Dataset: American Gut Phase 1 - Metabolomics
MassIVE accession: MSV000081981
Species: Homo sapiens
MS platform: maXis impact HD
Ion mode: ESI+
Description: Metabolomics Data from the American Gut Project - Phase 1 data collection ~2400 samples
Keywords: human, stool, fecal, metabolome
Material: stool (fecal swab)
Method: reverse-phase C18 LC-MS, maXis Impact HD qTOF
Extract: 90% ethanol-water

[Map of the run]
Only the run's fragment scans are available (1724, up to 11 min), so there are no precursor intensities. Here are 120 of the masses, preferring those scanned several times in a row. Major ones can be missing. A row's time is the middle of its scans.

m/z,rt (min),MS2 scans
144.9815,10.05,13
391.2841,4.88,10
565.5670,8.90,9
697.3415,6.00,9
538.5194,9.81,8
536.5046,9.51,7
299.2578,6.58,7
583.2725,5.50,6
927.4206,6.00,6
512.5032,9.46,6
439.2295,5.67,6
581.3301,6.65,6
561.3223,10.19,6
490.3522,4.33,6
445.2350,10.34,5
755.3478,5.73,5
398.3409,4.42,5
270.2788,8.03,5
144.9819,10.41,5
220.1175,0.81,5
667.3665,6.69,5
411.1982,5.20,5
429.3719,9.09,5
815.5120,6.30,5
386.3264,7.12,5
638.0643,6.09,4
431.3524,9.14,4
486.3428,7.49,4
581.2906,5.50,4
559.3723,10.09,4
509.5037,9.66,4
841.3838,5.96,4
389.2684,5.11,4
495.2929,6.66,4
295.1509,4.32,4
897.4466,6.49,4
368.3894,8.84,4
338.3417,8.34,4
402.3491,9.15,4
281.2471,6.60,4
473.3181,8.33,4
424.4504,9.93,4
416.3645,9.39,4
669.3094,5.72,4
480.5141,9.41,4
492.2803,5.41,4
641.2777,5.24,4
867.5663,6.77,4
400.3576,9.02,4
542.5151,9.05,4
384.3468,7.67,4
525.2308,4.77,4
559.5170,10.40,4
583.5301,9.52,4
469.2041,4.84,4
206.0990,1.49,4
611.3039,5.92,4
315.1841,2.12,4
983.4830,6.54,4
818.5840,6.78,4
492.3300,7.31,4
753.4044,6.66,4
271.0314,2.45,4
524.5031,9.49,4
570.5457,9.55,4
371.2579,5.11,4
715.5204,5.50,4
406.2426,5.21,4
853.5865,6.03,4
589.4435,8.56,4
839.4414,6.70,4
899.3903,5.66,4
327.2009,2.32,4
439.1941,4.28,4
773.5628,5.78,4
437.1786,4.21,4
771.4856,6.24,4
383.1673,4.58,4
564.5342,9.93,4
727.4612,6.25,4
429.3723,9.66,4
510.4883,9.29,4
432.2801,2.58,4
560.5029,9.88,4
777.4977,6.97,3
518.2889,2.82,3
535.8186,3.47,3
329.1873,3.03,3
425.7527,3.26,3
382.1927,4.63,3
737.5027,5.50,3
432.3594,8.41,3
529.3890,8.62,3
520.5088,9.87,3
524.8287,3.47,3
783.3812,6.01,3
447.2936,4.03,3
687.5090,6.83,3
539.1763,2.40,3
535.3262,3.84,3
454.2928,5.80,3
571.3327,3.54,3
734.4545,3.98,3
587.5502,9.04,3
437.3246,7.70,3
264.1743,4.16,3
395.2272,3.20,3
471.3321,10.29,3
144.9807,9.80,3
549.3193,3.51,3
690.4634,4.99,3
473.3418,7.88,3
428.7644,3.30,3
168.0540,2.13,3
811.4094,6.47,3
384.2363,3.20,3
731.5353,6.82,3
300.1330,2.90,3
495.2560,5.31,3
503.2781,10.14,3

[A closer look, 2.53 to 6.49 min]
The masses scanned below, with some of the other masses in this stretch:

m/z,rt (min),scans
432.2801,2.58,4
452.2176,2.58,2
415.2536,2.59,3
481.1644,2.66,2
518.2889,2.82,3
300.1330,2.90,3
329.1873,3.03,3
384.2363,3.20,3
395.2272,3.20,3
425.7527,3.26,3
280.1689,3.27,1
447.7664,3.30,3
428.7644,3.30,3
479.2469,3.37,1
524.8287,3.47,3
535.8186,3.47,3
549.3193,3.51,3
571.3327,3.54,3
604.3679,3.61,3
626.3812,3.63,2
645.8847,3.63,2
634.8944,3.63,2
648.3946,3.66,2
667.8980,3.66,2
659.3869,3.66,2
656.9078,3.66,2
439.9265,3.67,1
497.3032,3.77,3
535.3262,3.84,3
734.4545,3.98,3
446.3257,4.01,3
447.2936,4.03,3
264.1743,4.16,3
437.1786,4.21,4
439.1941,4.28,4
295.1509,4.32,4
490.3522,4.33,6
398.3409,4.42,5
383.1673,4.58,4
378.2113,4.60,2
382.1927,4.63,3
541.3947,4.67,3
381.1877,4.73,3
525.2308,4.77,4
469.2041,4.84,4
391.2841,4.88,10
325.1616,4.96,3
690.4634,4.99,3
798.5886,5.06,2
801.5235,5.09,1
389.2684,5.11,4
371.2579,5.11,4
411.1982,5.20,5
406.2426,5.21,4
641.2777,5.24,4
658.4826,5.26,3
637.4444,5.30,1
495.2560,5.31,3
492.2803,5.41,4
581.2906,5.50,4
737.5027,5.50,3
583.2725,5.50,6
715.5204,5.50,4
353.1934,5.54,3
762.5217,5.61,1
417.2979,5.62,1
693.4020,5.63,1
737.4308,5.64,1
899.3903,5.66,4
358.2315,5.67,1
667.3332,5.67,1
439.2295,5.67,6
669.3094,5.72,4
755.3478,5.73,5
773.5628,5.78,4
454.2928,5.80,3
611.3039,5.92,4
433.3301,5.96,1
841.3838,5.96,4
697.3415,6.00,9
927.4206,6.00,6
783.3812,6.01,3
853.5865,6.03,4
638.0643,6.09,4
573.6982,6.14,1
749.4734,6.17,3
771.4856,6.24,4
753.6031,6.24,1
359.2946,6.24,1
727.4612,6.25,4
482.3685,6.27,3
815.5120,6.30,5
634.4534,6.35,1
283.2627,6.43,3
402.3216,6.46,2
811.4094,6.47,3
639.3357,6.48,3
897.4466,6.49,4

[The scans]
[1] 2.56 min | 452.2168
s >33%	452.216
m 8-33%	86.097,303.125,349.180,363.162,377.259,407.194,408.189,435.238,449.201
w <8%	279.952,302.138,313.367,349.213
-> Precursor loses CH3NO to 407.194. Fragments with one fitting formula: 86.097 C5H12N+. No formula scored well. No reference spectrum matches.

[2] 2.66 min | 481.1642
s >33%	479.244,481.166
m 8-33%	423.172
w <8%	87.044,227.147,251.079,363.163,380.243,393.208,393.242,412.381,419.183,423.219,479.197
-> Fragments with one fitting formula: 87.044 C4H7O2+. No formula scored well. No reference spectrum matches.

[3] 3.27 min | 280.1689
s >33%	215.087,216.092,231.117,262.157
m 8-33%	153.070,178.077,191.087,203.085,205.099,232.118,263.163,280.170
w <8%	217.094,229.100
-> Precursor loses H2O to 262.157. Ranked ion formulas (unconfirmed): C19H22NO+ 0.98. If right, neutral C19H21NO, [M+H]+. Under C19H22NO+: fragment formulas: 262.157 C19H20N+, 231.117 C18H15+. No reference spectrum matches.

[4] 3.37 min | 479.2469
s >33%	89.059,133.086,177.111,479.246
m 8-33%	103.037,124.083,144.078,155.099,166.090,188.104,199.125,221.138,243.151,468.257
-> The ion is C20H40NaO11+. This ion alone may not settle the call. (p = 0.91)

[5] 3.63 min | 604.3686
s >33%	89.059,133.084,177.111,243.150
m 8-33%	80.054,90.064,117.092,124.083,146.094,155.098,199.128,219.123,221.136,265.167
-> Tentative composition C30H54NO11+. This scan alone may not settle the call. Much of the strong signal is not assigned to this ion.

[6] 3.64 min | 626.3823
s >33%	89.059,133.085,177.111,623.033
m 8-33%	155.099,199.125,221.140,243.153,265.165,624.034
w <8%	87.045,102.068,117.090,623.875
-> Fragments with one fitting formula: 89.059 C4H9O2+, 87.045 C4H7O2+. No formula scored well. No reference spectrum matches.

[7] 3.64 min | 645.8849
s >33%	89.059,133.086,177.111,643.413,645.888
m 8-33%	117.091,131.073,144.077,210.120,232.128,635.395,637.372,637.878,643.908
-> Fragments with one fitting formula: 133.086 C6H13O3+, 89.059 C4H9O2+. No formula scored well. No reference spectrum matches.

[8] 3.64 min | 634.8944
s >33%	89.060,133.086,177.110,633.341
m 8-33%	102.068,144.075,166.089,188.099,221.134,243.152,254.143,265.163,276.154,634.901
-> Fragments with one fitting formula: 133.086 C6H13O3+, 89.060 C4H9O2+. No formula scored well. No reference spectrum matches.

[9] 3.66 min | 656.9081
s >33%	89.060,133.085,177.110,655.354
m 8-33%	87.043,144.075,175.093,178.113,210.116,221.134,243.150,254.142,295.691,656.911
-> Fragments with one fitting formula: 89.060 C4H9O2+, 87.043 C4H7O2+. No formula scored well. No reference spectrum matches.

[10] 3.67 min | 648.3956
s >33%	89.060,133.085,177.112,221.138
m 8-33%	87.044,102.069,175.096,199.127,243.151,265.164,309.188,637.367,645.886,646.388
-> Tentative composition C32H58NO12+. This scan alone may not settle the call. (p = 0.80)

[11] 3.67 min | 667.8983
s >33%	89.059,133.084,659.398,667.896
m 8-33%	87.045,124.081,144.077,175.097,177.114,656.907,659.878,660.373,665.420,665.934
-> Fragments with one fitting formula: 89.059 C4H9O2+. No formula scored well. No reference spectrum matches.

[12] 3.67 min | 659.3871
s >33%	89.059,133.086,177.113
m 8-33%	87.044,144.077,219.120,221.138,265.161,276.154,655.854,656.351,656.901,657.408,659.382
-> Tentative composition C32H51N8O7+. This spectrum alone may not be enough to confirm it. (p = 0.56).
Structure candidates for C32H50N8O7 [M+H]+, most likely first:
CC(C)CC(NC(=O)C(Cc1cnc[nH]1)NC(=O)C(N)C(C)C)C(=O)N1CCCC1C(=O)N1CCCC1C(=O)N1CCCC1C(=O)O: 0.18
CCC(C)C(NC(=O)C(Cc1cnc[nH]1)NC(=O)C(N)C(C)C)C(=O)N1CCCC1C(=O)N1CCCC1C(=O)N1CCCC1C(=O)O (in silico): 0.03
something else: 0.79

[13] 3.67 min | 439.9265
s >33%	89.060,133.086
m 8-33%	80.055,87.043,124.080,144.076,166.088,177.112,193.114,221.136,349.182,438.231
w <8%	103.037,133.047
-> Fragments with one fitting formula: 144.076 C5H10N3O2+, 89.060 C4H9O2+, 87.043 C4H7O2+. No formula scored well. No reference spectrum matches.

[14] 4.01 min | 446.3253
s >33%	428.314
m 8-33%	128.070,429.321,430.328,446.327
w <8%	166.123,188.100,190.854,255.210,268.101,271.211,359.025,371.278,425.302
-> Fragments: 428.314 C27H42NO3+, 128.070 C6H10NO2+. The ion is C27H44NO4+. (p = 1.00) Class: Steroids and steroid derivatives.

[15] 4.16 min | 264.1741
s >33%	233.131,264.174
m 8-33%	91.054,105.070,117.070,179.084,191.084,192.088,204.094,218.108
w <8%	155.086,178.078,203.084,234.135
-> Fragments: 233.131 C18H17+, 191.084 C15H11+, 117.070 C9H9+, 105.070 C8H9+. The ion is C19H22N+. (p = 1.00) Class: Dibenzocycloheptenes.

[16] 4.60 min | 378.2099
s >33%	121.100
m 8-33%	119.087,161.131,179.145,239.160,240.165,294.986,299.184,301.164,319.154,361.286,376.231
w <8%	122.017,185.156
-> Tentative composition C17H32NO8+. This scan alone may not settle the call. (p = 0.81).
Structure candidates for C17H28O8 [M+NH4]+, most likely first:
C=CC(C)(CCC=C(C)C(=O)OC)OC1OC(CO)C(O)C(O)C1O: 0.10
something else: 0.90

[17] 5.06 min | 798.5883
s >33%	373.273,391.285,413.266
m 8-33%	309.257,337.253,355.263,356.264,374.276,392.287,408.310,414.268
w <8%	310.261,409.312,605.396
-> The ion is C48H80NO8+. This ion alone may not settle the call. (p = 0.94)

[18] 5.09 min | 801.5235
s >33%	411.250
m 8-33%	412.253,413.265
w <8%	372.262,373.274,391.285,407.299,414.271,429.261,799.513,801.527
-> Tentative composition C48H72NaO8+. What was isolated is the M+2 isotope of that ion. (p = 0.84)

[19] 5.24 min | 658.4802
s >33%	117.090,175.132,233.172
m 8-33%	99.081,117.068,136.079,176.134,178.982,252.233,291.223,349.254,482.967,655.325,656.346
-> Fragments with one fitting formula: 99.081 C6H11O+. No formula scored well. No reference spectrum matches.

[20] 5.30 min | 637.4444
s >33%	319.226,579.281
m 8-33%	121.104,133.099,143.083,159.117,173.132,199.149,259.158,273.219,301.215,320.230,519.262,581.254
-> Fragments: 319.226 C20H31O3+, 301.215 C20H29O2+, 173.132 C13H17+, 159.117 C12H15+. Tentative composition C40H61O6+. Much of the strong signal is not assigned to this ion.

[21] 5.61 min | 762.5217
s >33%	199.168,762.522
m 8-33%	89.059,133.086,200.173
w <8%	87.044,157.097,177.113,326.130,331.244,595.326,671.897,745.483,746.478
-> Fragment formulas: 199.168 C12H23O2+, 133.086 C6H13O3+, 89.059 C4H9O2+. [M+NH4]+ of C36H72O15, probably CCCCCCCCCC(=O)OCCOCCOCCOCCOCCOCCOCCOCCOCCOCCOCCOCCOCCO. (p = 0.71). Class: Fatty Acyls.
Structure candidates for C36H72O15 [M+NH4]+, most likely first:
CCCCCCCCCC(=O)OCCOCCOCCOCCOCCOCCOCCOCCOCCOCCOCCOCCOCCO: 0.71
something else: 0.29

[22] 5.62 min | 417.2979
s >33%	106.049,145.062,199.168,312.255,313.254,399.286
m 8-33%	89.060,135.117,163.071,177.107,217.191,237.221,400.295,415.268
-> Precursor loses H2O to 399.286. Tentative composition C21H41N2O6+. This scan alone may not settle the call. (p = 0.81)

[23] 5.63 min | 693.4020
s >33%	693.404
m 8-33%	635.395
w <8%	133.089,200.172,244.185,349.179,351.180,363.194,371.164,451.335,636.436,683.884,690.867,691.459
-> Tentative composition C32H62NaO14+. This ion alone may not settle the call.

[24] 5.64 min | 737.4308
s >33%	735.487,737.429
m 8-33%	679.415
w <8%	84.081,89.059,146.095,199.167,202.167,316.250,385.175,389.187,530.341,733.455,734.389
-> Fragments with one fitting formula: 89.059 C4H9O2+, 84.081 C5H10N+. No formula scored well. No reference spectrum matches.

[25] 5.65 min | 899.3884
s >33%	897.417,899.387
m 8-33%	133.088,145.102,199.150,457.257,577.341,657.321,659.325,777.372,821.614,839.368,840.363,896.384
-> Precursor loses C2H4O2 to 839.368. Peaks explained: 657.321 C34H50NaO11+, 577.341 C25H53O14+. Tentative composition C41H64NaO20+.

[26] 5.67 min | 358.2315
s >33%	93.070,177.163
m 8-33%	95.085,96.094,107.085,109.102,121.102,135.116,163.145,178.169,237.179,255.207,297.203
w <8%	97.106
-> Fragments with one fitting formula: 135.116 C10H15+, 107.085 C8H11+, 95.085 C7H11+, 93.070 C7H9+. No formula scored well. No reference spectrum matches.

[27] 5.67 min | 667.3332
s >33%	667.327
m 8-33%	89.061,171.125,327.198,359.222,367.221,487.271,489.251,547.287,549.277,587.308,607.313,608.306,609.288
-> Precursor loses C2H4O2 to 607.313, C6H12O6 to 487.271. Tentative composition C32H52NaO13+. This scan alone may not settle the call.

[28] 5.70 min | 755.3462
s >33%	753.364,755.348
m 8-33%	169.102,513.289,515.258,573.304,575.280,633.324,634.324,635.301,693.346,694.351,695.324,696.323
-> Precursor loses C2H4O2 to 695.324, C6H12O6 to 575.280. Tentative composition C35H56NaO16+. This ion alone may not settle the call. (p = 0.70)

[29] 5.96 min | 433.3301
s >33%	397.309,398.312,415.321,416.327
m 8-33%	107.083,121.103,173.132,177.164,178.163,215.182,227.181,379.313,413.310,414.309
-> Assigned ions: 415.321 C27H43O3+, 397.309 C27H41O2+, 177.164 C13H21+, 173.132 C13H17+. The ion is C27H45O4+. (p = 0.96). Class: Steroids and steroid derivatives.
Structure candidates for C27H44O4 [M+H]+, most likely first:
CC(C)CCCC(C)C1CCC2C3=CC(O)C45CC(O)CCC4(C)C3(CCC21C)OO5: 0.13
CC(C)CCCC(C)C1CCC2(O)C3=CC(=O)C4(O)CC(O)CCC4(C)C3CCC12C: 0.08
9alpha,11alpha-epoxycholest-7-en-3beta,5alpha,6beta-triol, CC(C)CCCC(C)C1CCC2C3=CC(O)C4(O)CC(O)CCC4(C)C34OC4CC21C: 0.03
something else: 0.76

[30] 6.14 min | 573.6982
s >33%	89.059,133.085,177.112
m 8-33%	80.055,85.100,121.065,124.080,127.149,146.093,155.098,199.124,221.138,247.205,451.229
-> Fragments with one fitting formula: 121.065 C8H9O+, 89.059 C4H9O2+, 85.100 C6H13+. No formula scored well. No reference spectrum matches.

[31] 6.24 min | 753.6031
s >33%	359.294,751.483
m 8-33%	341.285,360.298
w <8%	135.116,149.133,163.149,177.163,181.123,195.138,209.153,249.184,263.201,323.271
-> Peaks explained: 359.294 C24H39O2+, 341.285 C24H37O+, 195.138 C12H19O2+, 149.133 C11H17+. The ion is C48H81O6+. (p = 1.00) Class: Steroids and steroid derivatives.

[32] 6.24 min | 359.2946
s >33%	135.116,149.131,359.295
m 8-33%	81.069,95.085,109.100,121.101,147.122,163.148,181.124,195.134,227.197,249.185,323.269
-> Assigned ions: 249.185 C16H25O2+, 163.148 C12H19+, 149.131 C11H17+, 135.116 C10H15+, 95.085 C7H11+, 81.069 C6H9+. The ion is C24H39O2+. (p = 1.00) Class: Steroids and steroid derivatives.

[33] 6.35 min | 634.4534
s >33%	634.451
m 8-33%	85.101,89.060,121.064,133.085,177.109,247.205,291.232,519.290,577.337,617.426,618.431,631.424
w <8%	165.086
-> Fragment formulas: 617.426 C33H61O10+, 291.232 C19H31O2+, 247.205 C17H27O+, 133.085 C6H13O3+, 89.060 C4H9O2+, 85.101 C6H13+. [M+NH4]+ of C33H60O10: Nonoxynol-9, CCCCCCCCCc1ccc(OCCOCCOCCOCCOCCOCCOCCOCCOCCO)cc1, or an isomer much like it. (p = 0.91).
Structure candidates for C33H60O10 [M+NH4]+, most likely first:
Nonoxynol-9, CCCCCCCCCc1ccc(OCCOCCOCCOCCOCCOCCOCCOCCOCCO)cc1: 0.23
CCC(C)CC(C)(CC)c1ccc(OCCOCCOCCOCCOCCOCCOCCOCCOCCO)cc1: 0.08
CCC(C)CCC(CC)c1ccc(OCCOCCOCCOCCOCCOCCOCCOCCOCCO)cc1: 0.04
CCCCCC(C)(CC)c1ccc(OCCOCCOCCOCCOCCOCCOCCOCCOCCO)cc1: 0.03
something else: 0.62

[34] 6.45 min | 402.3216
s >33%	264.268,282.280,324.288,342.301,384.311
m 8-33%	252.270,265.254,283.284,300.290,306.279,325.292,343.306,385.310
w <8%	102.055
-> Assigned ions: 384.311 C22H42NO4+, 342.301 C20H40NO3+, 324.288 C20H38NO2+, 306.279 C20H36NO+, 282.280 C18H36NO+, 264.268 C18H34N+. C22H44NO5+; most likely C22H43NO5 as [M+H]+. No structure assigned. (p = 0.96). Class: Carboxylic acids and derivatives.
Structure candidates for C22H43NO5 [M+H]+, most likely first:
CCCCCCCCCCCCCCC(OC(C)=O)C(O)C(CO)NC(C)=O: 0.17
CCCCCCCCCCCCCCC(O)C(OC(C)=O)C(CO)NC(C)=O: 0.08
CCCCCCCCCCCCCCC(OC(C)=O)C(OC(C)=O)C(N)CO: 0.04
CCCCCCCCCCCCCCC(O)C(O)C(CO)N(C(C)=O)C(C)=O: 0.04
something else: 0.67

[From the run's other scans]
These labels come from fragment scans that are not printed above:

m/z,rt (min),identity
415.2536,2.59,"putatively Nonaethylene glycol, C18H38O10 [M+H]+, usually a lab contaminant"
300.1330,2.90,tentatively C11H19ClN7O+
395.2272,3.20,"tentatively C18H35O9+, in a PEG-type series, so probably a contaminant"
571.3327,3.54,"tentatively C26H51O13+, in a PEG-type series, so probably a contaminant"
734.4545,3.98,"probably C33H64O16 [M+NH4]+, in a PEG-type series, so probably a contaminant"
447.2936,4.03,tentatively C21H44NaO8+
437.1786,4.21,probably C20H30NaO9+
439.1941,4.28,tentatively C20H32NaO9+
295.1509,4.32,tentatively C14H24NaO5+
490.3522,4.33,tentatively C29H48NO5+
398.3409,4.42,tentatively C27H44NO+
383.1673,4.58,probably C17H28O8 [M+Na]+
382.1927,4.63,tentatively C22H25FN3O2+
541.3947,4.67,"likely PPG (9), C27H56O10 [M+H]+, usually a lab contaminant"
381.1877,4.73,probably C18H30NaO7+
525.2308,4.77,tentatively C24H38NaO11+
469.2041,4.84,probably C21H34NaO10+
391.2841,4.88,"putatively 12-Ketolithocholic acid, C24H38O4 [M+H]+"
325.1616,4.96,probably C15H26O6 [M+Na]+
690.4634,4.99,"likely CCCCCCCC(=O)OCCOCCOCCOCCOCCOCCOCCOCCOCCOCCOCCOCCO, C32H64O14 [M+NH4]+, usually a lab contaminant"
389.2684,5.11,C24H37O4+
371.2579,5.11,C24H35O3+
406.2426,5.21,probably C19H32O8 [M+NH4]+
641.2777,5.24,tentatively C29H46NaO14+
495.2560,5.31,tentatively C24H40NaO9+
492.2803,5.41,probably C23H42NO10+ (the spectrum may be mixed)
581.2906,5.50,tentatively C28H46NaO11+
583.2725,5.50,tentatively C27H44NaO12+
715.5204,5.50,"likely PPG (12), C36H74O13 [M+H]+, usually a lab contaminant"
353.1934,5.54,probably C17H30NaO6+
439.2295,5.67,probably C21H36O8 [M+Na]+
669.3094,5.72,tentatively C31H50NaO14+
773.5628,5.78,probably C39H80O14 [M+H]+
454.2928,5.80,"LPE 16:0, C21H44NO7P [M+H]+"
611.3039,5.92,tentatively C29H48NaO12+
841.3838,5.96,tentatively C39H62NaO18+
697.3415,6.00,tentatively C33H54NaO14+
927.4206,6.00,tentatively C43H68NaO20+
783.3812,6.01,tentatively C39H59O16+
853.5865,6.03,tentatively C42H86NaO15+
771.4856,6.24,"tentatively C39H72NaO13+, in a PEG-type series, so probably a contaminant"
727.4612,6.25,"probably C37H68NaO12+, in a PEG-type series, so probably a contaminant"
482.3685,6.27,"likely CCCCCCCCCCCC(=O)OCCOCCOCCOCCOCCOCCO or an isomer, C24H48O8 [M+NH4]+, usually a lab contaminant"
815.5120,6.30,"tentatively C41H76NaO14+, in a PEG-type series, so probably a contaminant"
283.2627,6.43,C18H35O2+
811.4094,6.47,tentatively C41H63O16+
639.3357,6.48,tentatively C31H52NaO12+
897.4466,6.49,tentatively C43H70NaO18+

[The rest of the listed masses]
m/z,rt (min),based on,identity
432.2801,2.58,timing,"probably [M+NH4]+ of the molecule that gives 415.2536 (putatively Nonaethylene glycol), usually a lab contaminant"
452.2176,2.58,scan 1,not assigned
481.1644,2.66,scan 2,not assigned
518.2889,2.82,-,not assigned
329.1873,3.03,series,"likely an ethoxylated polymer, in a series with steps of C2H4O"
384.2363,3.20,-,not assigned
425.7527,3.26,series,"likely an ethoxylated polymer, in a series with steps of C2H4O"
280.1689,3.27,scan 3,not assigned
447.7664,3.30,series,"likely an ethoxylated polymer, in a series with steps of C2H4O"
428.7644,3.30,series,"likely an ethoxylated polymer, in a series with steps of C2H4O"
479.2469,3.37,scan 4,probably C20H40NaO11+
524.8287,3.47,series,"likely an ethoxylated polymer, in a series with steps of C2H4O"
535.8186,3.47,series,"likely an ethoxylated polymer, in a series with steps of C2H4O"
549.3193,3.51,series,"likely an ethoxylated polymer, in a series with steps of C2H4O"
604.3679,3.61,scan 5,"tentatively C30H54NO11+ (the spectrum may be mixed), in a PEG-type series, so probably a contaminant"
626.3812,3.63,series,"likely an ethoxylated polymer, in a series with steps of C2H4O"
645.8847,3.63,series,"likely an ethoxylated polymer, in a series with steps of C2H4O"
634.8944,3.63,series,"likely an ethoxylated polymer, in a series with steps of C2H4O"
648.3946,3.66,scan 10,"tentatively C32H58NO12+, in a PEG-type series, so probably a contaminant"
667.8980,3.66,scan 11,not assigned
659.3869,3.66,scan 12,tentatively C32H51N8O7+
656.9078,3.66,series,"likely an ethoxylated polymer, in a series with steps of C2H4O"
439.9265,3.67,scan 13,not assigned
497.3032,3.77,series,"likely an ethoxylated polymer, in a series with steps of C2H4O"
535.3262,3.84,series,"likely an ethoxylated polymer, in a series with steps of C2H4O"
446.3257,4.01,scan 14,C27H44NO4+
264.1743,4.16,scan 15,C19H22N+
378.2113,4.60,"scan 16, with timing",probably [M+NH4]+ of the molecule that gives 383.1673 (C17H28O8)
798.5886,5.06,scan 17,probably C48H80NO8+
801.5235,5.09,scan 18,perhaps an isotope peak of C48H72NaO8+
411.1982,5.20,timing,probably [M+Na]+ of the molecule that gives 406.2426 (C19H32O8)
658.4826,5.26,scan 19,not assigned
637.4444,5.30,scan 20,tentatively C40H61O6+ (the spectrum may be mixed)
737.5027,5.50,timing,"probably [M+Na]+ of the molecule that gives 715.5204 (likely PPG (12)), usually a lab contaminant"
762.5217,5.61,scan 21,"likely CCCCCCCCCC(=O)OCCOCCOCCOCCOCCOCCOCCOCCOCCOCCOCCOCCOCCO, C36H72O15 [M+NH4]+, usually a lab contaminant"
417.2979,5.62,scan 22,tentatively C21H41N2O6+
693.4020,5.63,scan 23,tentatively C32H62NaO14+
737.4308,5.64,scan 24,not assigned
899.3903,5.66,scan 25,tentatively C41H64NaO20+
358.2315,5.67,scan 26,not assigned
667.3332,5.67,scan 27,tentatively C32H52NaO13+
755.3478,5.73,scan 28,tentatively C35H56NaO16+
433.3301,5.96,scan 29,C27H45O4+
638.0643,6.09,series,"likely an ethoxylated polymer, in a series with steps of C2H4O"
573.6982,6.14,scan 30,not assigned
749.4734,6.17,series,"likely an ethoxylated polymer, in a series with steps of C2H4O"
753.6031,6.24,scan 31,C48H81O6+
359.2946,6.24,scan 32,C24H39O2+
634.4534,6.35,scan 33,"Nonoxynol-9 or an isomer, C33H60O10 [M+NH4]+, usually a lab contaminant"
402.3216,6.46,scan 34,probably C22H43NO5 [M+H]+

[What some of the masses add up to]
- At 2.59 min, 2 masses probably come from one molecule, putatively Nonaethylene glycol (C18H38O10), usually a lab contaminant: 415.2536 [M+H]+ and 432.2801 [M+NH4]+.
- At 4.58 min, 2 masses probably come from one molecule, C17H28O8: 383.1673 [M+Na]+ and 378.2113 [M+NH4]+.
- At 5.21 min, 2 masses probably come from one molecule, C19H32O8: 406.2426 [M+NH4]+ and 411.1982 [M+Na]+.
- At 5.50 min, 2 masses probably come from one molecule, likely PPG (12) (C36H74O13), usually a lab contaminant: 715.5204 [M+H]+ and 737.5027 [M+Na]+.